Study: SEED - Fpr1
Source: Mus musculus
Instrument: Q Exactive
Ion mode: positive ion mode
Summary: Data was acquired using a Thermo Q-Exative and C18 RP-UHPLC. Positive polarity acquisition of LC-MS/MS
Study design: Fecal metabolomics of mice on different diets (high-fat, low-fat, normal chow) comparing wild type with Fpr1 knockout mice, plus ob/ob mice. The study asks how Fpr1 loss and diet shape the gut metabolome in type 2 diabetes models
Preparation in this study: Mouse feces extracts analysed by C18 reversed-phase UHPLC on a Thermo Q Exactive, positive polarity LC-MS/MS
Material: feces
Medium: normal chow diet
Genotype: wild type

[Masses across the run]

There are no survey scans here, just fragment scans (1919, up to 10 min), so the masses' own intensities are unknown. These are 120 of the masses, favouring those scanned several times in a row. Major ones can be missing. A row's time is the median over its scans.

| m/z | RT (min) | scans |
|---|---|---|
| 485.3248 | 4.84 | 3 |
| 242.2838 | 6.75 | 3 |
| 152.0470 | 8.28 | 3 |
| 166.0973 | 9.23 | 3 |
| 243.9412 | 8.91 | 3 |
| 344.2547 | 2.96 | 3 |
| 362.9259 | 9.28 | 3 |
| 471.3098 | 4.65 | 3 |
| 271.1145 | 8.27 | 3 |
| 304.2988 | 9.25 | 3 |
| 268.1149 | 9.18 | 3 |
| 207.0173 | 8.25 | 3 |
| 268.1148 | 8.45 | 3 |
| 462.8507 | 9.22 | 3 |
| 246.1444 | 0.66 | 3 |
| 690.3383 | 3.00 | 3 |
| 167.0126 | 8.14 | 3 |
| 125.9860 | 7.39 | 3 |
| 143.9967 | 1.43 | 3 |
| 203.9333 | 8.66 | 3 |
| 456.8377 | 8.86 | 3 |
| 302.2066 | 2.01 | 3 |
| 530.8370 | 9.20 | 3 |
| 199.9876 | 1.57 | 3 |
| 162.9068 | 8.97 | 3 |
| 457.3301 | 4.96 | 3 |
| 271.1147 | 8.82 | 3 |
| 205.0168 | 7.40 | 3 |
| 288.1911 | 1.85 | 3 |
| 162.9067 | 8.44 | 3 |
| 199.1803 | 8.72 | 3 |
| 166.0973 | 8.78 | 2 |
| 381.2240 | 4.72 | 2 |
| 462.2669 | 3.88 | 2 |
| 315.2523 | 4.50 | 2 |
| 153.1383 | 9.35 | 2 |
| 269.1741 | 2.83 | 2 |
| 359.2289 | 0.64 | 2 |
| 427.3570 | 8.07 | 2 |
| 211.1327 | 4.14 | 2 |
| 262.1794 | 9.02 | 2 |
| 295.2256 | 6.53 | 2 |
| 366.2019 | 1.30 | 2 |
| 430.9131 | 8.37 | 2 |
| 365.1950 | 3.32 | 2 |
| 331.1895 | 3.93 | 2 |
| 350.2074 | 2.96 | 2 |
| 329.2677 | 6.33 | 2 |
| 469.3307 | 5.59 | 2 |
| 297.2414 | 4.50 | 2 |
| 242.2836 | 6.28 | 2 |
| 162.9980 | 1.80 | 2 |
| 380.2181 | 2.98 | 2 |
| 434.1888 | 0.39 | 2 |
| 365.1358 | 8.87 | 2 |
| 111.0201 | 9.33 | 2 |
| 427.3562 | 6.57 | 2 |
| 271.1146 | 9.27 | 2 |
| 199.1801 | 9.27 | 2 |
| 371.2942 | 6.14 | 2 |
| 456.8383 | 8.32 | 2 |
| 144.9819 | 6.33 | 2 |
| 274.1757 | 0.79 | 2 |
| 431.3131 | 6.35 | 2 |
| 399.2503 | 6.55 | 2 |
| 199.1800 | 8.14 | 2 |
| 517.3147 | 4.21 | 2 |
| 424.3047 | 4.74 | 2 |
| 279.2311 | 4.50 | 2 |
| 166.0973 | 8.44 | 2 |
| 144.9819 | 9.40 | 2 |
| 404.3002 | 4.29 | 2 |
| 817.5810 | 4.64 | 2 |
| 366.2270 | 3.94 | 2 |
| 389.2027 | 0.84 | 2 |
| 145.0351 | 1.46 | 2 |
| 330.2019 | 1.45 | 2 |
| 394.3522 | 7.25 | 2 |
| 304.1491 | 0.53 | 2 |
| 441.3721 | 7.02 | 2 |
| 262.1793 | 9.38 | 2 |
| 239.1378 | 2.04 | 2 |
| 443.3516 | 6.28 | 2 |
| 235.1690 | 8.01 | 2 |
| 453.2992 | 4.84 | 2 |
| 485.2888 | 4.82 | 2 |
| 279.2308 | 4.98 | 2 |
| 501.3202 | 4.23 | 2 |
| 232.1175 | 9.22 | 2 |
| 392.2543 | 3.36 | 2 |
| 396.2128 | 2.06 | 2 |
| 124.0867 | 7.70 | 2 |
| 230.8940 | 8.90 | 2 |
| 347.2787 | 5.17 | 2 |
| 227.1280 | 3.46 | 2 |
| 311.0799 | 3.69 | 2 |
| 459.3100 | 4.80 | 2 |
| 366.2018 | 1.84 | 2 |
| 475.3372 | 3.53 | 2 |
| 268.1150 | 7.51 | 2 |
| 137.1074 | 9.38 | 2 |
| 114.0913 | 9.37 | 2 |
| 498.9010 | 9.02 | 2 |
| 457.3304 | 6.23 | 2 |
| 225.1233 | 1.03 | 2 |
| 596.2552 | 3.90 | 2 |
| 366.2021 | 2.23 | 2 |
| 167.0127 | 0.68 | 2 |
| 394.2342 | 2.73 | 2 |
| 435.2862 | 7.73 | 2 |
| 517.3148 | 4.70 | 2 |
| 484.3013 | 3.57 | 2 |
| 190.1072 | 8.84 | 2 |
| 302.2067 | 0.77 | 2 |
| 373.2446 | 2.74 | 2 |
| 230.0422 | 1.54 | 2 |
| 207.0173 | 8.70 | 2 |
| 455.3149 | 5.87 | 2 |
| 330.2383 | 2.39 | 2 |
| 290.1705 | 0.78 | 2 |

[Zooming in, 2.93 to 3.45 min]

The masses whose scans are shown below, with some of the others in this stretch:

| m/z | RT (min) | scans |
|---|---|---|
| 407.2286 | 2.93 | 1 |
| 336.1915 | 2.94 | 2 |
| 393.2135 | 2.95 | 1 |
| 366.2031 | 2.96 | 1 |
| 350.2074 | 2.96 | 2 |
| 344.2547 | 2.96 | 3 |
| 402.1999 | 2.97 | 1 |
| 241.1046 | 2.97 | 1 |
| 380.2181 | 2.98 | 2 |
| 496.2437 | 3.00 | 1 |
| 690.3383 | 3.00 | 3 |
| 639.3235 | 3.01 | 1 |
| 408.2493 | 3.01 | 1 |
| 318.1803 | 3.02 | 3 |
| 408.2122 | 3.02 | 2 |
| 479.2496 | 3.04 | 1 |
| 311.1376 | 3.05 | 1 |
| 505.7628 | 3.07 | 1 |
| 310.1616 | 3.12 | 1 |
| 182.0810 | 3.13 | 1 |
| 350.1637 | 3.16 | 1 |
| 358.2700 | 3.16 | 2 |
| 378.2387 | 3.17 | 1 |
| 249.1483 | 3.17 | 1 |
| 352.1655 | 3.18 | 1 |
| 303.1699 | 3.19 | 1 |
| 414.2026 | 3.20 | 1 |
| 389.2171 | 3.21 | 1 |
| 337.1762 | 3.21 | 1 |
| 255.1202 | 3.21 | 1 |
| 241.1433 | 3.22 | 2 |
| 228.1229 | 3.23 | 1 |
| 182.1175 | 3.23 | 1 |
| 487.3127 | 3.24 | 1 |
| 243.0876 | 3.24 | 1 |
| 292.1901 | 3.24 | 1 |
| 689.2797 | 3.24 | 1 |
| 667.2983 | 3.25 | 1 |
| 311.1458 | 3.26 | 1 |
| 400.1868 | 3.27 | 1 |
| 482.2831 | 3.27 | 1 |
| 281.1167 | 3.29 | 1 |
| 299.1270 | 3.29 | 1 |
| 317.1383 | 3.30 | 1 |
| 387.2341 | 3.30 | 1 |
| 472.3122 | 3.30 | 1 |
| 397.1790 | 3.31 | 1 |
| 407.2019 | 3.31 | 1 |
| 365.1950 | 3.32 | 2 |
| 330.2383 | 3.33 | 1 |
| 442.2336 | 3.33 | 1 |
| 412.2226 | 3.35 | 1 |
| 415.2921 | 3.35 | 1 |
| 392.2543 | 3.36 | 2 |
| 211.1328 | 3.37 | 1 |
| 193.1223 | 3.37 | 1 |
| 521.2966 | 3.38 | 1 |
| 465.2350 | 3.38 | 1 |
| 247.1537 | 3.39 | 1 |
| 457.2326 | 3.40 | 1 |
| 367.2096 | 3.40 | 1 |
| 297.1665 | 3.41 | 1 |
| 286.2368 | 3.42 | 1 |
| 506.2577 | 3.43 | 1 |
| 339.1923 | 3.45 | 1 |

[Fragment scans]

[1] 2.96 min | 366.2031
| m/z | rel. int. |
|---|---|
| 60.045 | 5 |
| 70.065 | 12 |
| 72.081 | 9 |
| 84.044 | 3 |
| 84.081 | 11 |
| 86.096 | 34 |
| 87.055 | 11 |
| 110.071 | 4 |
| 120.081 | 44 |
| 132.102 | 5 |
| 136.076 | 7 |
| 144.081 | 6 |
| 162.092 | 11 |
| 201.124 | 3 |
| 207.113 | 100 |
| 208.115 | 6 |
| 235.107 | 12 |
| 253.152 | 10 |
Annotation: Likely formula C18H27N3O5 ([M+H]+, ion C18H28N3O5+). (p = 0.97). Likely class: Polypeptides.
Candidates for C18H27N3O5 [M+H]+, with the chance of each: Ser-Phe-Leu, CC(C)CC(NC(=O)C(Cc1ccccc1)NC(=O)C(N)CO)C(=O)O, p=20%; Ser-Phe-Ile, CCC(C)C(NC(=O)C(Cc1ccccc1)NC(=O)C(N)CO)C(=O)O, p=14%; none of these, p=66%
Fragment ions: 60.045: C2H6NO+; 70.065: C4H8N+; 72.081: C4H10N+; 84.081: C5H10N+; 86.096: C5H12N+; 87.055: C3H7N2O+; 120.081: C8H10N+; 132.102: C6H14NO2+; 136.076: C8H10NO+; 144.081: C10H10N+; 162.092: C10H12NO+; 207.113: C11H15N2O2+; 235.107: C12H15N2O3+

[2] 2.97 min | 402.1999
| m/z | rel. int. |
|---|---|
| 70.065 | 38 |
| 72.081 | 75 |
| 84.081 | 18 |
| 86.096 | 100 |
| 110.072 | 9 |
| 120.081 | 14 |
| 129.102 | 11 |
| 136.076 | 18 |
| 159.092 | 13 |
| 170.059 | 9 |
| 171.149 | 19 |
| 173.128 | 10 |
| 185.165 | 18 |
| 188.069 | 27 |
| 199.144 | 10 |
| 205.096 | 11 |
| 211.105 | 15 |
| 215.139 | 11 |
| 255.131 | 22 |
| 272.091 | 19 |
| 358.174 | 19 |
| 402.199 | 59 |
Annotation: Best ion formula, uncertain: C19H29N3NaO5+. Another ion of the same compound would help confirm this. (p = 0.58).
Fragment ions: 70.065: C4H8N+; 72.081: C4H10N+; 84.081: C5H10N+; 86.096: C5H12N+; 110.072: C5H8N3+; 120.081: C8H10N+; 129.102: C6H13N2O+; 136.076: C8H10NO+; 159.092: C10H11N2+; 170.059: C11H8NO+; 171.149: C9H19N2O+; 173.128: C8H17N2O2+; 185.165: C10H21N2O+; 199.144: C10H19N2O2+; 205.096: C11H13N2O2+; 211.105: C8H16N2NaO3+; 215.139: C10H19N2O3+; 255.131: C10H20N2NaO4+; 272.091: C13H15NNaO4+; 402.199: C19H29N3NaO5+ precursor

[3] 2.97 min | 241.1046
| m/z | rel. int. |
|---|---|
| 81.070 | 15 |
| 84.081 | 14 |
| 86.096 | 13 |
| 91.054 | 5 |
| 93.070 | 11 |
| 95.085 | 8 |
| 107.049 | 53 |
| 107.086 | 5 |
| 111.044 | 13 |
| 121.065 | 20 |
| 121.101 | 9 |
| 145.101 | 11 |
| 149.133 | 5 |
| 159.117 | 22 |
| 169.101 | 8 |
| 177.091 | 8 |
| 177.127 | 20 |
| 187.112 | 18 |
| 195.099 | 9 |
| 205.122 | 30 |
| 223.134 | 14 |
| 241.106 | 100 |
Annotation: Neutral losses: CH2O2 to 195.099. By mass alone: 169.101 C13H13+, 95.085 C7H11+, 91.054 C7H7+, 86.096 C5H12N+, 84.081 C5H10N+, 81.070 C6H9+.

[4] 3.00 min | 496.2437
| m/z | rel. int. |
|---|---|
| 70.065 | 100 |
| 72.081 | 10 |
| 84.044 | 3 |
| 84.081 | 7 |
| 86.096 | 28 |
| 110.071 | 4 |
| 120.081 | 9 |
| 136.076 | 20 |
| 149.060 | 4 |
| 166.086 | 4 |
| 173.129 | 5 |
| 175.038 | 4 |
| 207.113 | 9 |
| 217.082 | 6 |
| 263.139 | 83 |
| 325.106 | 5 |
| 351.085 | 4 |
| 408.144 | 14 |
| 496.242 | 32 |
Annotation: Likely formula C27H33N3O6 ([M+H]+, ion C27H34N3O6+). A better scan would help confirm this. (p = 0.91).
Candidates for C27H33N3O6 [M+H]+, with the chance of each: COc1ccc2cc1Oc1cc(cc(OC)c1O)C=CC(=O)NCCCCNCCCNC(=O)C=C2, p=6%; COc1cc2ccc1Oc1cc(cc(OC)c1O)C=CC(=O)NCCCCNCCCNC(=O)C=C2 (in silico), p=4%; COc1c2ccc(c1OC)Oc1cc(ccc1O)C=CC(=O)NCCCNCCCCNC(=O)C=C2, p=3%; none of these, p=87%
Fragment ions: 70.065: C4H8N+; 72.081: C4H10N+; 84.081: C5H10N+; 86.096: C5H12N+; 110.071: C5H8N3+; 120.081: C8H10N+; 136.076: C8H10NO+; 166.086: C9H12NO2+; 173.129: C8H17N2O2+; 207.113: C11H15N2O2+; 217.082: C8H13N2O5+; 263.139: C14H19N2O3+; 325.106: C19H17O5+; 408.144: C23H22NO6+ (C4H12N2 lost); 496.242: C27H34N3O6+ precursor

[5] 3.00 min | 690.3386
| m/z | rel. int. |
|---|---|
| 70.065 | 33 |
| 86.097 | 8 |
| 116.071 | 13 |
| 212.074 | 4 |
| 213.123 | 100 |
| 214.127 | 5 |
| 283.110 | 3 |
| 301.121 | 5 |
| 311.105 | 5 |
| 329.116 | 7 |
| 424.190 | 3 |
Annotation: Likely formula C30H51N5O11S ([M+H]+, ion C30H52N5O11S+). (p = 0.89).
Candidates for C30H51N5O11S [M+H]+, with the chance of each: CSCCC(NCC(=O)C(O)C(O)C(O)CO)C(=O)NC(C)C(=O)NC(CC(C)C)C(=O)N1CCCC1C(=O)N1CCCC1C(=O)O (in silico), p=20%; none of these, p=80%
Fragment ions: 70.065: C4H8N+; 86.097: C5H12N+; 116.071: C5H10NO2+; 212.074: C10H14NO2S+; 213.123: C10H17N2O3+

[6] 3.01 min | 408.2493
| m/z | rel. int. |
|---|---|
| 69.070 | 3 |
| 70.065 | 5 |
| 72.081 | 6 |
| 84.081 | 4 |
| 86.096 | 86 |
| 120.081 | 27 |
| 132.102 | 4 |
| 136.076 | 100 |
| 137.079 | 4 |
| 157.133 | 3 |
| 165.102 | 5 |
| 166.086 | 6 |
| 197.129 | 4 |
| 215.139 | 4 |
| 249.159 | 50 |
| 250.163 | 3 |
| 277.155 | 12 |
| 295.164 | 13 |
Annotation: Tentatively Tyr-Leu-Ile, CCC(C)C(NC(=O)C(CC(C)C)NC(=O)C(N)Cc1ccc(O)cc1)C(=O)O or a related isomer (C21H33N3O5, [M+H]+). (p = 0.52).
Fragment ions: 70.065: C4H8N+; 72.081: C4H10N+; 84.081: C5H10N+; 86.096: C5H12N+; 120.081: C8H10N+; 136.076: C8H10NO+; 165.102: C9H13N2O+; 166.086: C9H12NO2+; 215.139: C10H19N2O3+; 249.159: C14H21N2O2+; 277.155: C15H21N2O3+; 295.164: C15H23N2O4+

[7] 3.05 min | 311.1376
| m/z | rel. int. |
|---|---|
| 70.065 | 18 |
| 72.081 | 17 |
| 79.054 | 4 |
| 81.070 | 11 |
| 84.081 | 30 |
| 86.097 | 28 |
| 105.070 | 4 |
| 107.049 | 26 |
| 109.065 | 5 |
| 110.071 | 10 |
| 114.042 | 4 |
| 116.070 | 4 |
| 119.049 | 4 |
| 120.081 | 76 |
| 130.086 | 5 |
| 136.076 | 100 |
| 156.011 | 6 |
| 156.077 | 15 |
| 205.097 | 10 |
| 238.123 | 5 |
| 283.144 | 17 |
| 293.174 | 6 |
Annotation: Neutral losses: CO to 283.144. By mass alone: 136.076 C8H10NO+, 120.081 C8H10N+, 109.065 C7H9O+, 86.097 C5H12N+, 84.081 C5H10N+, 81.070 C6H9+, 72.081 C4H10N+, 70.065 C4H8N+. Formula candidates: C10H23N4O5S+ 0.18; C18H19N2O3+ 0.09.

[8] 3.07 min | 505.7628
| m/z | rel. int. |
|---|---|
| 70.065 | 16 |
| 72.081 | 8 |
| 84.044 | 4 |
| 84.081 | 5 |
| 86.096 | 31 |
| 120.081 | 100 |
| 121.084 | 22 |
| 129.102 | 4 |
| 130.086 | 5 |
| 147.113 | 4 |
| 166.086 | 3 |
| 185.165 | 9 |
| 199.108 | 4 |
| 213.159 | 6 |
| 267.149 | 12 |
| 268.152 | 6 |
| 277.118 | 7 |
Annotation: By mass alone: 130.086 C6H12NO2+, 120.081 C8H10N+, 86.096 C5H12N+, 84.081 C5H10N+, 72.081 C4H10N+, 70.065 C4H8N+.

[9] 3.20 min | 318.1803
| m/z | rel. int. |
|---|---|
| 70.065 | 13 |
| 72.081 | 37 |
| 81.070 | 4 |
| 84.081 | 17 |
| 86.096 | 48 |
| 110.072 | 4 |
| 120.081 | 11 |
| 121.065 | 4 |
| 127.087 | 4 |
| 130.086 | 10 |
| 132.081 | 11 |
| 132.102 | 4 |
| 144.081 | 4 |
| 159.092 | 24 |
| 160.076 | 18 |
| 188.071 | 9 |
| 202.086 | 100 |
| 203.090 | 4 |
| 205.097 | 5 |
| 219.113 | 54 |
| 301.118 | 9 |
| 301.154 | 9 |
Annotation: Likely formula C17H23N3O3 ([M+H]+, ion C17H24N3O3+). (p = 0.96). Likely class: Carboxylic acids and derivatives.
Candidates for C17H23N3O3 [M+H]+, with the chance of each: COC(=O)C(Cc1c[nH]c2ccccc12)NC(=O)C(N)C(C)C (in silico), p=22%; none of these, p=78%
Fragment ions: 70.065: C4H8N+; 72.081: C4H10N+; 84.081: C5H10N+; 86.096: C5H12N+; 110.072: C5H8N3+; 120.081: C8H10N+; 130.086: C6H12NO2+; 132.081: C9H10N+; 132.102: C6H14NO2+; 144.081: C10H10N+; 159.092: C10H11N2+; 160.076: C10H10NO+; 188.071: C11H10NO2+; 202.086: C12H12NO2+; 205.097: C11H13N2O2+; 219.113: C12H15N2O2+ (C5H9NO lost); 301.154: C17H21N2O3+ (NH3 lost)

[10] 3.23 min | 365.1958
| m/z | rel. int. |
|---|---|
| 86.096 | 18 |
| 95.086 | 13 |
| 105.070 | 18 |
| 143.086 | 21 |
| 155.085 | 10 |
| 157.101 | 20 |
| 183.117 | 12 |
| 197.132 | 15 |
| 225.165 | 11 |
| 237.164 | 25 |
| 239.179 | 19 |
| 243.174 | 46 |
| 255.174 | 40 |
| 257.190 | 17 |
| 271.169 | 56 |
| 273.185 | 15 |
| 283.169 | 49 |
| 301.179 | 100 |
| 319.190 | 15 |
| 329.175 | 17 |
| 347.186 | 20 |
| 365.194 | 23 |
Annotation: Neutral losses: H2O to 347.186, 2 H2O to 329.175, CH2O2 to 319.190, CH2O2 + H2O to 301.179. By mass alone: 157.101 C12H13+, 155.085 C12H11+, 143.086 C11H11+, 105.070 C8H9+, 95.086 C7H11+, 86.096 C5H12N+. Formula candidates: C21H25N4O2+ 0.10.

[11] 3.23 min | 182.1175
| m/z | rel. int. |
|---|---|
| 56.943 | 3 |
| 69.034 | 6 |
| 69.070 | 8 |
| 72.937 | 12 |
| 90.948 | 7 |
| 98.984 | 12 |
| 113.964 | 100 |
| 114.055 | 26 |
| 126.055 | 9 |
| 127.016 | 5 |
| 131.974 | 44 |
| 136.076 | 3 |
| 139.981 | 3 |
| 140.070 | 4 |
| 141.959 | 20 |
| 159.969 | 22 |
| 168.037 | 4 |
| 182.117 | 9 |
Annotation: Composition C10H16NO2+; not identified further. May be an in-source fragment. Much of the strong signal is not assigned to this ion.

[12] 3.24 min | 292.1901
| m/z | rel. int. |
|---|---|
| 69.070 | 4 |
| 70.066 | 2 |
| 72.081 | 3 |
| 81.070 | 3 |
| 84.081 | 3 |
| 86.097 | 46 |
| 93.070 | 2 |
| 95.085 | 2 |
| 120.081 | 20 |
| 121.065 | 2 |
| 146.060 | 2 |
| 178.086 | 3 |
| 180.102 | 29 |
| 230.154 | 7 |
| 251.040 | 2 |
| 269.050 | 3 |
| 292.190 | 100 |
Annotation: Best ion formula, uncertain: C17H26NO3+. Another ion of the same compound would help confirm this. (p = 0.67).
Fragment ions: 69.070: C5H9+; 70.066: C4H8N+; 72.081: C4H10N+; 81.070: C6H9+; 84.081: C5H10N+; 86.097: C5H12N+; 95.085: C7H11+; 120.081: C8H10N+; 121.065: C8H9O+; 178.086: C10H12NO2+; 180.102: C10H14NO2+; 230.154: C15H20NO+ (C2H6O2 lost); 292.190: C17H26NO3+ precursor

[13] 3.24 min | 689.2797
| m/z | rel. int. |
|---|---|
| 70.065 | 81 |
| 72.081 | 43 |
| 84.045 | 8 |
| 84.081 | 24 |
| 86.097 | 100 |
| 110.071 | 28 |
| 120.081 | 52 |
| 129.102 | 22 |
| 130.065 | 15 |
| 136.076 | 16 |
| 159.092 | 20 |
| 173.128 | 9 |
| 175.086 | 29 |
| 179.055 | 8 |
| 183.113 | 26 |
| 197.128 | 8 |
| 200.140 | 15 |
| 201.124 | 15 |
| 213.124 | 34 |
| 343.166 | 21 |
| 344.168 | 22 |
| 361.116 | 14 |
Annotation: Best ion formula, uncertain: C34H42N4NaO10+. Another ion of the same compound would help confirm this. (p = 0.55).
Fragment ions: 70.065: C4H8N+; 72.081: C4H10N+; 84.045: C4H6NO+; 84.081: C5H10N+; 86.097: C5H12N+; 110.071: C5H8N3+; 120.081: C8H10N+; 129.102: C6H13N2O+; 130.065: C9H8N+; 136.076: C8H10NO+; 159.092: C10H11N2+; 173.128: C8H17N2O2+; 175.086: C10H11N2O+; 183.113: C9H15N2O2+; 197.128: C10H17N2O2+; 200.140: C9H18N3O2+; 213.124: C10H17N2O3+

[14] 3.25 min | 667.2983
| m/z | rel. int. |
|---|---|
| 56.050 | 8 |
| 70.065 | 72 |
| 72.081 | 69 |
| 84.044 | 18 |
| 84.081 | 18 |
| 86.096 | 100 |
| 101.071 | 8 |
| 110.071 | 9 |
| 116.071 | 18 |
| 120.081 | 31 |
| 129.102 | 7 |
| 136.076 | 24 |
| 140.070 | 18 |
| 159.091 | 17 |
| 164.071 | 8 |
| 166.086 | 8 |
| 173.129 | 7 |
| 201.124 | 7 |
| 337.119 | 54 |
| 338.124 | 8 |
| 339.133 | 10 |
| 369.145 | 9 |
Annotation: Best ion formula, uncertain: C34H43N4O10+. A better scan would help confirm this. (p = 0.71).
Candidates for C34H42N4O10 [M+H]+, with the chance of each: Cc1c(C=O)[nH]c(Cc2[nH]c3c(c2C)C(=O)C(C(=O)O)C3c2[nH]c(CC3NC(=O)C(C(O)CO)C3C)c(C)c2CCC(=O)O)c1CCO (in silico), p=7%; COC(=O)C1C(=O)C2=C(C)C(CC3NC(=O)C(C)=C3CCO)=NC2C1c1[nH]c(CC2NC(=O)C(C(O)CO)=C2C)c(C)c1CCC(=O)O, p=3%; none of these, p=90%
Fragment ions: 56.050: C3H6N+; 70.065: C4H8N+; 72.081: C4H10N+; 84.044: C4H6NO+; 84.081: C5H10N+; 86.096: C5H12N+; 101.071: C4H9N2O+; 110.071: C5H8N3+; 116.071: C5H10NO2+; 120.081: C8H10N+; 129.102: C6H13N2O+; 136.076: C8H10NO+; 140.070: C7H10NO2+; 159.091: C10H11N2+; 164.071: C9H10NO2+; 166.086: C9H12NO2+; 173.129: C8H17N2O2+; 201.124: C9H17N2O3+; 337.119: C19H17N2O4+; 339.133: C19H19N2O4+; 369.145: C20H21N2O5+

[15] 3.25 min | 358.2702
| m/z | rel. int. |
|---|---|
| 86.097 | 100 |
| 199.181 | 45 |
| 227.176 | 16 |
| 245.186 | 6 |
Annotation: Likely formula C18H35N3O4 ([M+H]+, ion C18H36N3O4+). (p = 0.99).
Candidates for C18H35N3O4 [M+H]+, with the chance of each: Leu-leu-leu, CC(C)CC(N)C(=O)NC(CC(C)C)C(=O)NC(CC(C)C)C(=O)O, p=15%; Ile-Ile-Ile, CCC(C)C(N)C(=O)NC(C(=O)NC(C(=O)O)C(C)CC)C(C)CC, p=4%; none of these, p=81%
Fragment ions: 86.097: C5H12N+; 199.181: C11H23N2O+; 227.176: C12H23N2O2+; 245.186: C12H25N2O3+

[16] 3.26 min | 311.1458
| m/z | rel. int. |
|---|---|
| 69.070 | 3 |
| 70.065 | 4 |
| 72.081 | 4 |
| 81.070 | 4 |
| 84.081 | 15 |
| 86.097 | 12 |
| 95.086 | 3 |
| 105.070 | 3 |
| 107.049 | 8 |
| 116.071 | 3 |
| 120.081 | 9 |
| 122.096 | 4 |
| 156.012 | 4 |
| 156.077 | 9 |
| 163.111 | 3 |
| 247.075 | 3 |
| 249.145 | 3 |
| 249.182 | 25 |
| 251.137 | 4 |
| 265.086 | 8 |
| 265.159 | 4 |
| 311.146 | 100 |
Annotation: By mass alone: 116.071 C5H10NO2+, 107.049 C7H7O+, 105.070 C8H9+, 95.086 C7H11+, 86.097 C5H12N+, 84.081 C5H10N+, 81.070 C6H9+, 72.081 C4H10N+, 70.065 C4H8N+, 69.070 C5H9+.

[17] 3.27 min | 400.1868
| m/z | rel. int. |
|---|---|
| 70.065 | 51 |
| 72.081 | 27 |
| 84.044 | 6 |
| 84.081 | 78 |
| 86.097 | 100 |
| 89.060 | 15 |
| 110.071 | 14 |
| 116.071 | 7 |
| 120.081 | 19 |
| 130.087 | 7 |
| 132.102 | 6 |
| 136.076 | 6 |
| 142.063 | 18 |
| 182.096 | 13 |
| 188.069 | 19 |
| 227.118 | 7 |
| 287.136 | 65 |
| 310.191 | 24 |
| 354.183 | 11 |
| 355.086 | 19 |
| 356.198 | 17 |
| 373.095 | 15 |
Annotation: Best ion formula, uncertain: C21H26N3O5+. (p = 0.57).
Fragment ions: 70.065: C4H8N+; 72.081: C4H10N+; 84.044: C4H6NO+; 84.081: C5H10N+; 86.097: C5H12N+; 110.071: C5H8N3+; 116.071: C5H10NO2+; 120.081: C8H10N+; 130.087: C6H12NO2+; 132.102: C6H14NO2+; 136.076: C8H10NO+; 182.096: C13H12N+; 227.118: C14H15N2O+; 310.191: C19H24N3O+ (C2H2O4 lost); 354.183: C20H24N3O3+ (CH2O2 lost); 356.198: C20H26N3O3+ (CO2 lost)

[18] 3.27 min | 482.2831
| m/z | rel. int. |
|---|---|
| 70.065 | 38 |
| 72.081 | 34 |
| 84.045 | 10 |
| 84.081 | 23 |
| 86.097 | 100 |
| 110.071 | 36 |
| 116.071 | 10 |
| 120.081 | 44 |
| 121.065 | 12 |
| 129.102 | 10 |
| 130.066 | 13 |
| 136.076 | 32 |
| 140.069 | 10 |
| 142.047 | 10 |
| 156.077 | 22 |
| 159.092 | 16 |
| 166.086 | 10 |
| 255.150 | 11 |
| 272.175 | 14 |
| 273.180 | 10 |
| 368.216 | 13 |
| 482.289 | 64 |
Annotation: By mass alone: 159.092 C10H11N2+, 136.076 C8H10NO+, 130.066 C9H8N+, 129.102 C6H13N2O+, 121.065 C8H9O+, 120.081 C8H10N+, 116.071 C5H10NO2+, 110.071 C5H8N3+, 86.097 C5H12N+, 84.081 C5H10N+, 84.045 C4H6NO+, 72.081 C4H10N+, 70.065 C4H8N+. Formula candidates: C24H40N3O7+ 0.21.

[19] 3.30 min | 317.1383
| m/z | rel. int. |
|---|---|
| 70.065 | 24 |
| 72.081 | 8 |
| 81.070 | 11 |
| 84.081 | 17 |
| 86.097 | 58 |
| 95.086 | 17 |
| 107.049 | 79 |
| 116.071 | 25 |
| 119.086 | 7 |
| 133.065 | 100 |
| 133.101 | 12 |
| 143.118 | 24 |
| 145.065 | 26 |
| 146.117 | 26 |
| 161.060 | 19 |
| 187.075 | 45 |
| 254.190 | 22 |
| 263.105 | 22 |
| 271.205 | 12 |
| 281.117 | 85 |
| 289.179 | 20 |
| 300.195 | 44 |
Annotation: Neutral losses: 2 H2O to 281.117. By mass alone: 143.118 C7H15N2O+, 133.101 C10H13+, 119.086 C9H11+, 116.071 C5H10NO2+, 95.086 C7H11+, 86.097 C5H12N+, 84.081 C5H10N+, 81.070 C6H9+, 72.081 C4H10N+, 70.065 C4H8N+.

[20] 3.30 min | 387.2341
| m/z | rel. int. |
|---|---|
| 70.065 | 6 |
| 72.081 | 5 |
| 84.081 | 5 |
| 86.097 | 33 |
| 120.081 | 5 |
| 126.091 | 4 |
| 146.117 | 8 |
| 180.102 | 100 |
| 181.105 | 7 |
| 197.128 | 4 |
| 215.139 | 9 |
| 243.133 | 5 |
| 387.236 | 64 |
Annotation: By mass alone: 86.097 C5H12N+, 70.065 C4H8N+.

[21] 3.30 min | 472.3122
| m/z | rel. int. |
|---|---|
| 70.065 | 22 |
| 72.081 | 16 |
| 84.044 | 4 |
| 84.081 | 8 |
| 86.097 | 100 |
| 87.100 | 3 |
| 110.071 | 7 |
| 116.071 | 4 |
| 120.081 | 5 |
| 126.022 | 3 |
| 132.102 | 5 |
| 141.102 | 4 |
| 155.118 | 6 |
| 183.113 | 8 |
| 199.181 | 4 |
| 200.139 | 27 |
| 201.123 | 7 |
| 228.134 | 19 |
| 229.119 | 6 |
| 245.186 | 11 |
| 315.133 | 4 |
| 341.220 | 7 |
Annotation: Likely formula C22H41N5O6 ([M+H]+, ion C22H42N5O6+). (p = 0.90).
Fragment ions: 70.065: C4H8N+; 72.081: C4H10N+; 84.081: C5H10N+; 86.097: C5H12N+; 110.071: C5H8N3+; 120.081: C8H10N+; 132.102: C6H14NO2+; 141.102: C7H13N2O+; 155.118: C8H15N2O+; 183.113: C9H15N2O2+; 200.139: C9H18N3O2+; 201.123: C9H17N2O3+; 228.134: C10H18N3O3+; 229.119: C10H17N2O4+; 245.186: C12H25N2O3+

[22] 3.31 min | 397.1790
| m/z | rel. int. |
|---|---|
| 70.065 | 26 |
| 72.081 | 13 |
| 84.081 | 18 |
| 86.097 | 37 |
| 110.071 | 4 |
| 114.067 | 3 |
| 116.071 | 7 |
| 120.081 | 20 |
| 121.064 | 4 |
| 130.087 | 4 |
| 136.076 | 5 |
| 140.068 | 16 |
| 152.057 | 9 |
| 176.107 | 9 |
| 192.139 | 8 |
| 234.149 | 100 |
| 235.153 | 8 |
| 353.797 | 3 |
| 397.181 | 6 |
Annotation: By mass alone: 136.076 C8H10NO+, 120.081 C8H10N+, 116.071 C5H10NO2+, 86.097 C5H12N+, 84.081 C5H10N+, 72.081 C4H10N+, 70.065 C4H8N+.

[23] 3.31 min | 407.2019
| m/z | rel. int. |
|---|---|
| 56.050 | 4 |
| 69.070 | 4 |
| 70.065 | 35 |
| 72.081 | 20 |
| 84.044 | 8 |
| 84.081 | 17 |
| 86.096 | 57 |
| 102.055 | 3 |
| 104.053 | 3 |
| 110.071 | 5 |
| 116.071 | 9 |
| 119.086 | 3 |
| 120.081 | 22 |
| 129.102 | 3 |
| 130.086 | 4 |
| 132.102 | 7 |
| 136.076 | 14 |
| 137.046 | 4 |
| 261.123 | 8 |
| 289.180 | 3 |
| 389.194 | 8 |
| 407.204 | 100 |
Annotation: Formula candidates: C17H31N2O9+ 0.77. The first would be C17H30N2O9 as [M+H]+. If C17H31N2O9+: peaks explained: 261.123 C14H17N2O3+, 136.076 C8H10NO+, 132.102 C6H14NO2+, 130.086 C6H12NO2+, 129.102 C6H13N2O+, 120.081 C8H10N+, 119.086 C9H11+, 116.071 C5H10NO2+, 102.055 C4H8NO2+, 86.096 C5H12N+, 84.081 C5H10N+, 84.044 C4H6NO+, 72.081 C4H10N+, 70.065 C4H8N+, 69.070 C5H9+, 56.050 C3H6N+.

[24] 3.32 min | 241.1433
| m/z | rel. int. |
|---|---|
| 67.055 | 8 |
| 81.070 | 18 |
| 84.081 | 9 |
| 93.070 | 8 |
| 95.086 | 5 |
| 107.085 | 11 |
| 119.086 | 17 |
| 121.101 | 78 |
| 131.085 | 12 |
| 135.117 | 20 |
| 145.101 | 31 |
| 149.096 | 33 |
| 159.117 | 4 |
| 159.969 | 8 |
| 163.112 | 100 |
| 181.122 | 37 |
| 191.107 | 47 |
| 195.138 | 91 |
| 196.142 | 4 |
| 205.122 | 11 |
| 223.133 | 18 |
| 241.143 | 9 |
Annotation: Composition C13H21O4+; not identified further. Another ion of the same compound would help confirm this. (p = 0.97).
Fragment ions: 67.055: C5H7+; 81.070: C6H9+; 93.070: C7H9+; 95.086: C7H11+; 107.085: C8H11+; 119.086: C9H11+; 121.101: C9H13+; 131.085: C10H11+; 135.117: C10H15+; 145.101: C11H13+; 149.096: C10H13O+ (C3H8O3 lost); 159.117: C12H15+; 163.112: C11H15O+ (C2H6O3 lost); 181.122: C11H17O2+ (C2H4O2 lost); 191.107: C12H15O2+; 195.138: C12H19O2+ (CH2O2 lost); 205.122: C13H17O2+ (2 H2O lost); 223.133: C13H19O3+ (H2O lost); 241.143: C13H21O4+ precursor

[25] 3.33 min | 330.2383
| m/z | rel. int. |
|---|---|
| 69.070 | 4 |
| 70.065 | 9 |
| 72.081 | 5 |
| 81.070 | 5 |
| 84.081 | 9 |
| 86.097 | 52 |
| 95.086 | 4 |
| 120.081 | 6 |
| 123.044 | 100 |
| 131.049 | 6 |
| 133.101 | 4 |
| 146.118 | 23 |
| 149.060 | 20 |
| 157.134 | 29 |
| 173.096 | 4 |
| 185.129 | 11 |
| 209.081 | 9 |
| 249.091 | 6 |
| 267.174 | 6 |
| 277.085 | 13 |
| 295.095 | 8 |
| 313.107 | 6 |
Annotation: Likely formula C16H31N3O4 ([M+H]+, ion C16H32N3O4+). (p = 0.90). Likely class: Polypeptides.
Fragment ions: 70.065: C4H8N+; 72.081: C4H10N+; 81.070: C6H9+; 84.081: C5H10N+; 86.097: C5H12N+; 95.086: C7H11+; 120.081: C8H10N+; 123.044: C7H7O2+; 131.049: C9H7O+; 133.101: C10H13+; 146.118: C7H16NO2+; 149.060: C9H9O2+; 157.134: C8H17N2O+; 173.096: C12H13O+; 185.129: C9H17N2O2+

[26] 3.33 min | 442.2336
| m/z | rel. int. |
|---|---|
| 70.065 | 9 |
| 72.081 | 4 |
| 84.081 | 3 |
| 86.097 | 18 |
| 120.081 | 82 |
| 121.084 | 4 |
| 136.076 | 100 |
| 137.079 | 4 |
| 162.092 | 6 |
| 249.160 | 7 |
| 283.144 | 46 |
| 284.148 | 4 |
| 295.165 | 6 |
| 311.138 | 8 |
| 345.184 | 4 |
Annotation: Likely formula C24H31N3O5 ([M+H]+, ion C24H32N3O5+). (p = 1.00). Likely class: Carboxylic acids and derivatives.
Candidates for C24H31N3O5 [M+H]+, with the chance of each: Tyr-Phe-Leu, CC(C)CC(NC(=O)C(Cc1ccccc1)NC(=O)C(N)Cc1ccc(O)cc1)C(=O)O, p=9%; Phe-Tyr-Leu, CC(C)CC(NC(=O)C(Cc1ccc(O)cc1)NC(=O)C(N)Cc1ccccc1)C(=O)O, p=8%; Phe-Tyr-Ile, CCC(C)C(NC(=O)C(Cc1ccc(O)cc1)NC(=O)C(N)Cc1ccccc1)C(=O)O, p=6%; Tyr-Phe-Ile, CCC(C)C(NC(=O)C(Cc1ccccc1)NC(=O)C(N)Cc1ccc(O)cc1)C(=O)O, p=4%; none of these, p=73%
Fragment ions: 70.065: C4H8N+; 86.097: C5H12N+; 120.081: C8H10N+; 136.076: C8H10NO+; 162.092: C10H12NO+; 249.160: C14H21N2O2+; 283.144: C17H19N2O2+; 295.165: C15H23N2O4+; 311.138: C18H19N2O3+

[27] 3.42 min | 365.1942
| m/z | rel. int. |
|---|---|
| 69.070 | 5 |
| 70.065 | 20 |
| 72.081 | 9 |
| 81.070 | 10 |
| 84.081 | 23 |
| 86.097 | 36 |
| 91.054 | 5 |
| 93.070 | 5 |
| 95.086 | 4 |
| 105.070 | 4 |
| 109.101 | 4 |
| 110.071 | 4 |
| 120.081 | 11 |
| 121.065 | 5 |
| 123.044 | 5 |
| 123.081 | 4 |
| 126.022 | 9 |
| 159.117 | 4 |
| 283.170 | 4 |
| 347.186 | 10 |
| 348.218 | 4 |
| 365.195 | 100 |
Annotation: By mass alone: 159.117 C12H15+, 123.081 C8H11O+, 123.044 C7H7O2+, 121.065 C8H9O+, 120.081 C8H10N+, 109.101 C8H13+, 105.070 C8H9+, 95.086 C7H11+, 93.070 C7H9+, 91.054 C7H7+, 86.097 C5H12N+, 84.081 C5H10N+, 81.070 C6H9+, 72.081 C4H10N+, 70.065 C4H8N+, 69.070 C5H9+.

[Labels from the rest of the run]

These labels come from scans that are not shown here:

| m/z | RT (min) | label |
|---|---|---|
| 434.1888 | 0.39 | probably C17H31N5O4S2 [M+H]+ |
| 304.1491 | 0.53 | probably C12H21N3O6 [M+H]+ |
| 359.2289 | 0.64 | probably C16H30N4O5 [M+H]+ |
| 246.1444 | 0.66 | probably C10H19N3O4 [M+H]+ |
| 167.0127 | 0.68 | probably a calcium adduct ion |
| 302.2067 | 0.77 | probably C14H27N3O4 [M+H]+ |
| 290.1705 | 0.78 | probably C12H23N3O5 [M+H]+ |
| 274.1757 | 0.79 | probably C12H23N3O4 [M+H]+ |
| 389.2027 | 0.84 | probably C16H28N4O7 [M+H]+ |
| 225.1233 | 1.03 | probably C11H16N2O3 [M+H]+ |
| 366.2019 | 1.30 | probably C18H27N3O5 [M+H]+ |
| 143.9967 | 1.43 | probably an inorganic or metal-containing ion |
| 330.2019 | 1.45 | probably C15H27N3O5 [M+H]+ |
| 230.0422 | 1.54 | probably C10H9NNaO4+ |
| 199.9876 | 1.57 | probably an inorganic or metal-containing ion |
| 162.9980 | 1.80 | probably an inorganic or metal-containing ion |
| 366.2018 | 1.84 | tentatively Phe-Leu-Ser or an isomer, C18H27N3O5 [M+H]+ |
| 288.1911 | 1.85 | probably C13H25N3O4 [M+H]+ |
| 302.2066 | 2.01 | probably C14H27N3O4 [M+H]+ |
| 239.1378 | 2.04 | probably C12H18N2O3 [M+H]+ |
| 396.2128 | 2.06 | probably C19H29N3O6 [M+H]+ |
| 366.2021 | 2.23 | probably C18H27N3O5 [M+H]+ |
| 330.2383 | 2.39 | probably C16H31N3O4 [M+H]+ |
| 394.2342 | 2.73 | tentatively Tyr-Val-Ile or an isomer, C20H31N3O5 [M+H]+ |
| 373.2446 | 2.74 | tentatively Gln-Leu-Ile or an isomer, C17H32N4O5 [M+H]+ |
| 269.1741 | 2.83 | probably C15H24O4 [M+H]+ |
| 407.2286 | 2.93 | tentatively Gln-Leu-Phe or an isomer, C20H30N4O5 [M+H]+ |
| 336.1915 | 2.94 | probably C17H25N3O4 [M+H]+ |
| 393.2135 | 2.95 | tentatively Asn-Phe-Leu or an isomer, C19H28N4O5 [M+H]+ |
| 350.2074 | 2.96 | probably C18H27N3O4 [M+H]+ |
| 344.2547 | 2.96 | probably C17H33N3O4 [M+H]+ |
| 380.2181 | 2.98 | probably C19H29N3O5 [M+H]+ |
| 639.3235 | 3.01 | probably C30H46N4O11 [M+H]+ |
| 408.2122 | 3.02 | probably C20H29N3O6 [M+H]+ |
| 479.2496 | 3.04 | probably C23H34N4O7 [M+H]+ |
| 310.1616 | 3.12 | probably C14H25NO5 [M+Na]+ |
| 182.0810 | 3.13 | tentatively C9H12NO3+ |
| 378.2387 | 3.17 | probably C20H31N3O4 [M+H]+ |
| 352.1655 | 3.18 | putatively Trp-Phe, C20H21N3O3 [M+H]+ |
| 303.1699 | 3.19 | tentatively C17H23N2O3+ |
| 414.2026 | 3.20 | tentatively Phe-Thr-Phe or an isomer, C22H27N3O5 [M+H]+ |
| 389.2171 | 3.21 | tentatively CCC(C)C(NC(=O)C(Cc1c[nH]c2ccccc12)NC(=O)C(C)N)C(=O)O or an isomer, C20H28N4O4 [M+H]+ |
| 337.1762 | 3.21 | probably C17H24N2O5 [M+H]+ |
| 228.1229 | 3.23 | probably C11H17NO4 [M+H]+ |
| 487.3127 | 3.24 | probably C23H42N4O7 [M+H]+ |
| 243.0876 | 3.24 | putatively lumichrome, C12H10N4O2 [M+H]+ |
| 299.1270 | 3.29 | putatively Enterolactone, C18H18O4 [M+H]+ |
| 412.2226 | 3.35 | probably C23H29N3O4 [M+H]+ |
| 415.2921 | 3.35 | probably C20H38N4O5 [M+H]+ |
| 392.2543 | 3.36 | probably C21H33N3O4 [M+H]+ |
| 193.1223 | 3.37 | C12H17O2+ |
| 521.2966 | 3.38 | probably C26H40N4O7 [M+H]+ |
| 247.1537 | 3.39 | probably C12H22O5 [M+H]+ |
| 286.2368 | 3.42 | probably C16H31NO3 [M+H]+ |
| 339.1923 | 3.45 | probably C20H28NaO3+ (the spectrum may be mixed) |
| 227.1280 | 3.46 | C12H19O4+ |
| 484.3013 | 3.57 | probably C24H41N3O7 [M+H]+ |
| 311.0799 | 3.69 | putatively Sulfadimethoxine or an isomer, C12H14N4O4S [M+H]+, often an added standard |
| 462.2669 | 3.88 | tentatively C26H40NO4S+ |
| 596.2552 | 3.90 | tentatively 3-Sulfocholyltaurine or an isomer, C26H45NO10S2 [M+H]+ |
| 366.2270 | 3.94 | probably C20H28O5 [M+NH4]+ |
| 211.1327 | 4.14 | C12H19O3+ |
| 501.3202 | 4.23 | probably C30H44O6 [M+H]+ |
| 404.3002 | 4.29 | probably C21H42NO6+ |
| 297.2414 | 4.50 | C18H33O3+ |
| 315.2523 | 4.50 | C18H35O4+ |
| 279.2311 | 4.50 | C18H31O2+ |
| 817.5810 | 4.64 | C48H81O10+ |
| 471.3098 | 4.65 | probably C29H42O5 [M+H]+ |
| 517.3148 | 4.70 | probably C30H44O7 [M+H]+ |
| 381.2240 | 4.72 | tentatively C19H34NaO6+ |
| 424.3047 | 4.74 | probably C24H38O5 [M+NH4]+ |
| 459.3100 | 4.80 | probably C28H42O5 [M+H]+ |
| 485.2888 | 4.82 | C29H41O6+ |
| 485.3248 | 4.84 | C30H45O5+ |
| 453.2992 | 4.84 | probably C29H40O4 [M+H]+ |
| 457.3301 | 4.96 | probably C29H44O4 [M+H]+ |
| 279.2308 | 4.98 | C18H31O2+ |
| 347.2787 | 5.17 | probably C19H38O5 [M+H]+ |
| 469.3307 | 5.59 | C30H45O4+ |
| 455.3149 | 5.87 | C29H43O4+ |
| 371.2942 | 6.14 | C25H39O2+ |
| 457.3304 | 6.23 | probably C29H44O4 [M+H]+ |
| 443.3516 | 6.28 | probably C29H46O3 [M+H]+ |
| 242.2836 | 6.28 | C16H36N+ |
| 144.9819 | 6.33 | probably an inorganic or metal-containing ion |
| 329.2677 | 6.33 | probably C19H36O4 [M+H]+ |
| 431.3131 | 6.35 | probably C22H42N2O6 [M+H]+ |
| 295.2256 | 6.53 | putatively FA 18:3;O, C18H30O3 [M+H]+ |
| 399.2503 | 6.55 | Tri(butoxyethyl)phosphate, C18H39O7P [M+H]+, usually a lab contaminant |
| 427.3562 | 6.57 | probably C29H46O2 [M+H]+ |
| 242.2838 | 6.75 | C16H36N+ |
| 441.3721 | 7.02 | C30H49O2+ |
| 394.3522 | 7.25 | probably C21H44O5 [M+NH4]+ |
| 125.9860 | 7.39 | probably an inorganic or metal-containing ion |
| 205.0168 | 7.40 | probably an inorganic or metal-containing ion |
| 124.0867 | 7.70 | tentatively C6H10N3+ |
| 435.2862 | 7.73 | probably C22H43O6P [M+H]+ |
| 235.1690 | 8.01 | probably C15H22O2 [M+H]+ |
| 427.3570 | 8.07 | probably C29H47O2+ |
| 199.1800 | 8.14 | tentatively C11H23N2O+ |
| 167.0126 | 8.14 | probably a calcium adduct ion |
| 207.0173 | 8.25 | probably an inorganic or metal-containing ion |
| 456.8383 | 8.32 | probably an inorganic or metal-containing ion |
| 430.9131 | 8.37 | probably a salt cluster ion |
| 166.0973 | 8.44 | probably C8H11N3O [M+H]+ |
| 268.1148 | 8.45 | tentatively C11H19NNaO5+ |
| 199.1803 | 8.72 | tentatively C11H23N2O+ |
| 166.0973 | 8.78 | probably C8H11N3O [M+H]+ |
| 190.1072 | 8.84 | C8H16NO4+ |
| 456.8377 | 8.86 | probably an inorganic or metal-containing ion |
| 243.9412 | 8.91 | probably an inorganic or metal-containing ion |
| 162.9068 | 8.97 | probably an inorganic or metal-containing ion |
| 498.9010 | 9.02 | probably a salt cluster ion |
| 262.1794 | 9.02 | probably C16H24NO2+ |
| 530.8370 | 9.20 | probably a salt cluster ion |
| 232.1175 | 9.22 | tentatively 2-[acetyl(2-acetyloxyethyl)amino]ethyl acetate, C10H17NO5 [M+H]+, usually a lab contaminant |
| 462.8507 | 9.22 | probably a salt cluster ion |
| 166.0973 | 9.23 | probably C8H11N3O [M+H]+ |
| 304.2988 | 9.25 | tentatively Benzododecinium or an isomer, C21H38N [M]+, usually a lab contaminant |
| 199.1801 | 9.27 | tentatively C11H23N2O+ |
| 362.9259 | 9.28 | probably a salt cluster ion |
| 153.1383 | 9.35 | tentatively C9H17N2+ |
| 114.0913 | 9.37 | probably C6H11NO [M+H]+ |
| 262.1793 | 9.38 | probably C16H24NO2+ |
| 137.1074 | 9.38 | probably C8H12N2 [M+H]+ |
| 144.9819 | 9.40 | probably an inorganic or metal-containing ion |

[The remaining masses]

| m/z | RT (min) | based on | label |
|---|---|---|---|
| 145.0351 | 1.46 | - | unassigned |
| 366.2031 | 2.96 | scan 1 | probably C18H27N3O5 [M+H]+ |
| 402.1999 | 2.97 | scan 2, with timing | probably [M+Na]+ of the molecule that gives 380.2181 (C19H29N3O5) |
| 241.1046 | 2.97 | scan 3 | unassigned |
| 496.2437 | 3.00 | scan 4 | probably C27H33N3O6 [M+H]+ |
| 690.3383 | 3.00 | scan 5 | probably C30H51N5O11S [M+H]+ |
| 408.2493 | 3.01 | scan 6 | tentatively Tyr-Leu-Ile or an isomer, C21H33N3O5 [M+H]+ |
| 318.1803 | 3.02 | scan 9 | probably C17H23N3O3 [M+H]+ |
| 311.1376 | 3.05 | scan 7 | unassigned |
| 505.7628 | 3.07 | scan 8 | unassigned |
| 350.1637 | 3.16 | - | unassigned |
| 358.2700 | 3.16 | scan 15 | probably C18H35N3O4 [M+H]+ |
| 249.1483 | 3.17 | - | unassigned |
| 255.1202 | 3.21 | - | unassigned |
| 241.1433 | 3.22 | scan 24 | probably C13H21O4+ |
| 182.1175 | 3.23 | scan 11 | probably C10H16NO2+ (the spectrum may be mixed) |
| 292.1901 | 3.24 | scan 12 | tentatively C17H26NO3+ |
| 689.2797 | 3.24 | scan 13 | tentatively C34H42N4NaO10+ |
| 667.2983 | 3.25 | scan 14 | tentatively C34H43N4O10+ |
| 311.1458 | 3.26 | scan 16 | unassigned |
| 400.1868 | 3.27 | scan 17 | tentatively C21H26N3O5+ |
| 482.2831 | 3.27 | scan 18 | unassigned |
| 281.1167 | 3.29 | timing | probably [M+H-H2O]+ of the molecule that gives 299.1270 (putatively Enterolactone) |
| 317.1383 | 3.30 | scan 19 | unassigned |
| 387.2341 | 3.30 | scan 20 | unassigned |
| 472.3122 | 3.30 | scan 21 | probably C22H41N5O6 [M+H]+ |
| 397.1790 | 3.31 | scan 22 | unassigned |
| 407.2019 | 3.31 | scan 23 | unassigned |
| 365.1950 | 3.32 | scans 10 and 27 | unassigned |
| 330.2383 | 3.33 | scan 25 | probably C16H31N3O4 [M+H]+ |
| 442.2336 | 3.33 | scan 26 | probably C24H31N3O5 [M+H]+ |
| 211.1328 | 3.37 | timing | probably [M+H-2H2O]+ of the molecule that gives 247.1537 (C12H22O5) |
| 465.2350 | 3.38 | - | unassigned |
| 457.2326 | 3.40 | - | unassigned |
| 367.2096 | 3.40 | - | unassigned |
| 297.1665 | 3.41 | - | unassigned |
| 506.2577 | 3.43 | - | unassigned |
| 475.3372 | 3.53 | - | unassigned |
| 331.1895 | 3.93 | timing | probably [M+H-H2O]+ of the molecule that gives 366.2270 (C20H28O5) |
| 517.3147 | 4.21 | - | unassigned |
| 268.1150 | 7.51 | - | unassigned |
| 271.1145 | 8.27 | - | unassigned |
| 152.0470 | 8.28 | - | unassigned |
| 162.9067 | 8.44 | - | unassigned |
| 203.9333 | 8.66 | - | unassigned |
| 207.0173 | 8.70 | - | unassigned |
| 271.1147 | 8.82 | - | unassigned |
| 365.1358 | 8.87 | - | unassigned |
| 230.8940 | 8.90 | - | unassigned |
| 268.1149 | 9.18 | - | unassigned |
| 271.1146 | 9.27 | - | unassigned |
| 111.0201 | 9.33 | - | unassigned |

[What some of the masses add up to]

- At 2.98 min, 2 masses probably come from one molecule, C19H29N3O5: 380.2181 [M+H]+ and 402.1999 [M+Na]+.
- At 3.29 min, 2 masses probably come from one molecule, putatively Enterolactone (C18H18O4): 299.1270 [M+H]+ and 281.1167 [M+H-H2O]+.
- At 3.39 min, 2 masses probably come from one molecule, C12H22O5: 247.1537 [M+H]+ and 211.1328 [M+H-2H2O]+.
- At 3.94 min, 2 masses probably come from one molecule, C20H28O5: 366.2270 [M+NH4]+ and 331.1895 [M+H-H2O]+.